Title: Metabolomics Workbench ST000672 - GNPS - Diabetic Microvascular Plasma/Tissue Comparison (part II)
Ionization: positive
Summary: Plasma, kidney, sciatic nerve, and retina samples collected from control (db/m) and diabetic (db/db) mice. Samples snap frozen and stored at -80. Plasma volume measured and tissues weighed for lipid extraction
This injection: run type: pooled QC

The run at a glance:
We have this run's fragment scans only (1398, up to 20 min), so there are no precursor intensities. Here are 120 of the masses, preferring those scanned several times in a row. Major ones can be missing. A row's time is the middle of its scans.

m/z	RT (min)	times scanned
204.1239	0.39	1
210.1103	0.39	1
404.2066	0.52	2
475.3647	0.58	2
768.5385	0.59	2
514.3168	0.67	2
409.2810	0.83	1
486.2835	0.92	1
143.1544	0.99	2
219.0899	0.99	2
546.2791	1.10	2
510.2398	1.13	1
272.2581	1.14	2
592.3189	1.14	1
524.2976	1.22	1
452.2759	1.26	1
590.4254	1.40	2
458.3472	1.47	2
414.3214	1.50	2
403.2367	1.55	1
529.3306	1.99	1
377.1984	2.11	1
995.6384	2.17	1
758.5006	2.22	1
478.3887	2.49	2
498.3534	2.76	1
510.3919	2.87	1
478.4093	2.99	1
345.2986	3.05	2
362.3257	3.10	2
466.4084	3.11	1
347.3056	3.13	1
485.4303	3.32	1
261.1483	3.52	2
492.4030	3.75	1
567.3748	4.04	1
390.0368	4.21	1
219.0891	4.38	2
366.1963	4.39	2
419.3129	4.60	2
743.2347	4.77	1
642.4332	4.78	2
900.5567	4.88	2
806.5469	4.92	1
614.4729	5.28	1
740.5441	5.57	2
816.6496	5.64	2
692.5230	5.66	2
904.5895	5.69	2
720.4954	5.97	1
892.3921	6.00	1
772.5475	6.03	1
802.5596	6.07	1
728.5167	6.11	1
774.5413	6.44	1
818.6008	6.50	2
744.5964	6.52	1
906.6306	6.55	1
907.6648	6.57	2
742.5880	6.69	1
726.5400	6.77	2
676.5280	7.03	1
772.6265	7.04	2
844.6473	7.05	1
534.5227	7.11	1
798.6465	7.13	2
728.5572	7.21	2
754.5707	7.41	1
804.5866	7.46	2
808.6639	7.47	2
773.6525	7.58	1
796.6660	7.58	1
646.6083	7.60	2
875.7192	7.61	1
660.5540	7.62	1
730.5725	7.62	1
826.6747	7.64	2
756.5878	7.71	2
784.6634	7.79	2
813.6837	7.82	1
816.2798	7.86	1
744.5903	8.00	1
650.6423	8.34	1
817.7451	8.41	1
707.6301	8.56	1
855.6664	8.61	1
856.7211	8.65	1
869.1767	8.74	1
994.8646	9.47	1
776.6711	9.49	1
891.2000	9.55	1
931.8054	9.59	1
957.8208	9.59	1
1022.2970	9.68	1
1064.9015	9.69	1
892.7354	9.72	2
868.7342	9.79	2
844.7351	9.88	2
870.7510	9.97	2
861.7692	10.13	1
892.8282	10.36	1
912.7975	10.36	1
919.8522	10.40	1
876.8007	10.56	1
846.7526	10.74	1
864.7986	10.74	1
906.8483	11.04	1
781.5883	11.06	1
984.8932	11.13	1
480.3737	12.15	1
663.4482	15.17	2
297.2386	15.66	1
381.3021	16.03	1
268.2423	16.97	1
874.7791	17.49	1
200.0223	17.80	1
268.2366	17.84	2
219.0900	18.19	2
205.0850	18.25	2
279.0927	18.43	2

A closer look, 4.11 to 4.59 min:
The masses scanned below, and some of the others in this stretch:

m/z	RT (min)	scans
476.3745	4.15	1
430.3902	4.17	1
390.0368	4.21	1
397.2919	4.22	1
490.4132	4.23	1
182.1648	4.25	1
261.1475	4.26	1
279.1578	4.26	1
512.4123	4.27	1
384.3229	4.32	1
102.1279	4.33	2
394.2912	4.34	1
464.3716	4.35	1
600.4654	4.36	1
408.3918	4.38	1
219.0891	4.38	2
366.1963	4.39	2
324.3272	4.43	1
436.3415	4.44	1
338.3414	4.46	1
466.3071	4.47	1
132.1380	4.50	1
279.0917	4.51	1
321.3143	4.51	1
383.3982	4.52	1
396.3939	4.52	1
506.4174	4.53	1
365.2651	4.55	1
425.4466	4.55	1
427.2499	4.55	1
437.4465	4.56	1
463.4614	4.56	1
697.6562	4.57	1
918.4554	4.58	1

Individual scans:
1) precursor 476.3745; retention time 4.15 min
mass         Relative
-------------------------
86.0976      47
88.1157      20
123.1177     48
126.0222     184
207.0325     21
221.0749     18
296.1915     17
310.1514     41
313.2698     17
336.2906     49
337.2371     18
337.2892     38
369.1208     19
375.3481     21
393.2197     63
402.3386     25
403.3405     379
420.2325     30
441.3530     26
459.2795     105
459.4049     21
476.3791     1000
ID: Ion formula probably C26H54NO4S+.

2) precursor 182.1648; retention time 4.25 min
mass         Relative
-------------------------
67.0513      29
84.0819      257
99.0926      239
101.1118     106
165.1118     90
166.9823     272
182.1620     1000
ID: By mass alone: 99.0926 C5H11N2+, 84.0819 C5H10N+.

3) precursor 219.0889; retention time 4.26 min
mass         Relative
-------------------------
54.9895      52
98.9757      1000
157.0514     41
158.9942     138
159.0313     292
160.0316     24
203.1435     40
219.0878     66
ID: Reads as metal adduct ion.

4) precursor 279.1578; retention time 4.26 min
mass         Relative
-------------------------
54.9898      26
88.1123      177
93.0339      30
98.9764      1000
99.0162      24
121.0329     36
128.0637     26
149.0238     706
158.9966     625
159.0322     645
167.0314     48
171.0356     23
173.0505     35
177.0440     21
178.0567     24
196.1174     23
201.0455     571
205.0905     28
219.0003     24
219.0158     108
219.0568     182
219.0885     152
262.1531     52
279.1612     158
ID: Likely calcium adduct ion: CaC10H27N2O4+.

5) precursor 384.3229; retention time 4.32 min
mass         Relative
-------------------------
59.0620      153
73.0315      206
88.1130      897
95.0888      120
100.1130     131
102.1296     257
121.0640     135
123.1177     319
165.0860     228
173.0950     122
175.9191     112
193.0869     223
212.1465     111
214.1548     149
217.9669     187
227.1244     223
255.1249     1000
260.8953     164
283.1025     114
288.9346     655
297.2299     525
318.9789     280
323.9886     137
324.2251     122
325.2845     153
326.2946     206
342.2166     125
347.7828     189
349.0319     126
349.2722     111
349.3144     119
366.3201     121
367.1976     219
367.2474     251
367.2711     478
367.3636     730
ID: By mass alone: 123.1177 C9H15+, 100.1130 C6H14N+, 88.1130 C5H14N+.

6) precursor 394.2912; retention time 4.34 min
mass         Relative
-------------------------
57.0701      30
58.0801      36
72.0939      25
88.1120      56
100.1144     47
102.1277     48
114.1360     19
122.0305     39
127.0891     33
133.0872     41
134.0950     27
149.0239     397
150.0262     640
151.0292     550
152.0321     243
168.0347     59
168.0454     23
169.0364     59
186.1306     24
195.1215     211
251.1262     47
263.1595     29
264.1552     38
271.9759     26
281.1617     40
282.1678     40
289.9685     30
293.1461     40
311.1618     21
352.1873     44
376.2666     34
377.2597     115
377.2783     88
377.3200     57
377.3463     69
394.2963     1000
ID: By mass alone: 102.1277 C6H16N+, 88.1120 C5H14N+.

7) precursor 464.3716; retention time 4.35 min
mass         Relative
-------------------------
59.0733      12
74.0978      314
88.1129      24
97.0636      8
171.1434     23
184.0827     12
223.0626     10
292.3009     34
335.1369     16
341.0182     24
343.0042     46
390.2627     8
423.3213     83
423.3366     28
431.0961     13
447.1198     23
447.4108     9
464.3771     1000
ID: Ion formula probably C28H50NO4+. Class: Steroids and steroid derivatives.
Fragment ions:
  464.3771 C28H50NO4+ precursor
  292.3009 C20H38N+
  88.1129 C5H14N+
  74.0978 C4H12N+

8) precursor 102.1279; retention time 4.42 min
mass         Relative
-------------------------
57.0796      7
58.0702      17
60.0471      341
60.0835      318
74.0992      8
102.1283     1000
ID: Ion formula probably C6H16N+.

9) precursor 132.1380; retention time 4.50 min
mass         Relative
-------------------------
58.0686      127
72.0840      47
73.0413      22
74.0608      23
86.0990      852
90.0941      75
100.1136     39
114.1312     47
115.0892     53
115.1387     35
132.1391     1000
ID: Ion formula C7H18NO+; adduct and structure open. This scan alone may not settle the call.

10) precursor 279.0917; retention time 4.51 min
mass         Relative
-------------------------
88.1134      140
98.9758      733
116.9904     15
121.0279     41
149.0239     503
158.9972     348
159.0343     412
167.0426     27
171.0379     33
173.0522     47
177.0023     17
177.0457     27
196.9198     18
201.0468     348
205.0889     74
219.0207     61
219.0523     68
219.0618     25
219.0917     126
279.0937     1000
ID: Reads as metal adduct ion.

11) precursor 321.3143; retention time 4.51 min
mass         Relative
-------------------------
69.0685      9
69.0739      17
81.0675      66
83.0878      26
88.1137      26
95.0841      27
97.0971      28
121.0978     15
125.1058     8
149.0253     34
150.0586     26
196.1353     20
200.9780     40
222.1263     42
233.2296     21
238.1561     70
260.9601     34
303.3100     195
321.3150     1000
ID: Ion formula C22H41O+; adduct and structure open. This scan alone may not settle the call.

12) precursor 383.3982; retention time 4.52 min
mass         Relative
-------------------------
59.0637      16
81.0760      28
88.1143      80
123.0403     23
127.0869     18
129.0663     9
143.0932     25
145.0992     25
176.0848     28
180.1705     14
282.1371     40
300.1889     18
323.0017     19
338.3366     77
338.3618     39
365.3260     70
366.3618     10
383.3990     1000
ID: Ion formula probably C24H51N2O+. This scan alone may not settle the call.

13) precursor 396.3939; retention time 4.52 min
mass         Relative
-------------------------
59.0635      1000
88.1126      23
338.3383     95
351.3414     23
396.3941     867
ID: Ion formula probably C24H50N3O+. This ion alone may not settle the call. Some main peaks are unassigned, so the spectrum may be mixed.

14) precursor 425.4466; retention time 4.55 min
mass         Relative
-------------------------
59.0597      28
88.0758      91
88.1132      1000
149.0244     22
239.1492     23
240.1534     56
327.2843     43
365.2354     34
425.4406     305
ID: By mass alone: 88.1132 C5H14N+, 88.0758 C4H10NO+. Formula candidates: C27H57N2O+ 0.40.

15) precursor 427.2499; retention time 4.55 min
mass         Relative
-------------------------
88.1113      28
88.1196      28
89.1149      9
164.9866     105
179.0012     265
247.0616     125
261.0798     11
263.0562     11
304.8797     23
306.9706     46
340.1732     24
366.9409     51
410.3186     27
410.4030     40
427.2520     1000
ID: By mass alone: 88.1113 C5H14N+. Formula candidates: C26H36ClN2O+ 0.28.

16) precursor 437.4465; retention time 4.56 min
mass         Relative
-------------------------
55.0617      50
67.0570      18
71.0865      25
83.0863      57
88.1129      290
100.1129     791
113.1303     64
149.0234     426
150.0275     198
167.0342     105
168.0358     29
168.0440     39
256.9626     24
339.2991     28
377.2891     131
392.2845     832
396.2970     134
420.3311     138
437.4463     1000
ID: Likely formula C28H56N2O ([M+H]+, ion C28H57N2O+).

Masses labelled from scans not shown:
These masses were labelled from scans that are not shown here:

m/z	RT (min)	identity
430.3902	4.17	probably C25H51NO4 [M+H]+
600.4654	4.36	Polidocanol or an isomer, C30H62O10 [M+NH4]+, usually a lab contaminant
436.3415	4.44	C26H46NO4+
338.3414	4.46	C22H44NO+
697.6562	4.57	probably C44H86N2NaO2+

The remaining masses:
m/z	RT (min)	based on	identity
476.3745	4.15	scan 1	tentatively C26H54NO4S+
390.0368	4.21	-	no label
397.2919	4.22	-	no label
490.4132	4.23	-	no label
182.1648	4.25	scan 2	no label
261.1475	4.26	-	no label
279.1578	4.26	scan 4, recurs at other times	probably a calcium adduct ion (perhaps background, or a peak's tail)
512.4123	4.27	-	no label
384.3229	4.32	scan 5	no label
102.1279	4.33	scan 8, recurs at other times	tentatively C6H16N+ (perhaps background, or a peak's tail)
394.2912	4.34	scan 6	no label
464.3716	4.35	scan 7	tentatively C28H50NO4+
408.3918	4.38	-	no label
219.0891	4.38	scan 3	probably a metal adduct ion
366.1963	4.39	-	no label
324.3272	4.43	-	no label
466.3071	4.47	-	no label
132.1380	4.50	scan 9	probably C7H18NO+
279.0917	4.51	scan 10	probably a metal adduct ion
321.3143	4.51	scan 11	probably C22H41O+
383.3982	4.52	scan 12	tentatively C24H51N2O+
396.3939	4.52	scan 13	tentatively C24H50N3O+ (the spectrum may be mixed)
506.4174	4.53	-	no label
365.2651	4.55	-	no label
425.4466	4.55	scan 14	no label
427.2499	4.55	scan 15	no label
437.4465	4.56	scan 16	probably C28H56N2O [M+H]+
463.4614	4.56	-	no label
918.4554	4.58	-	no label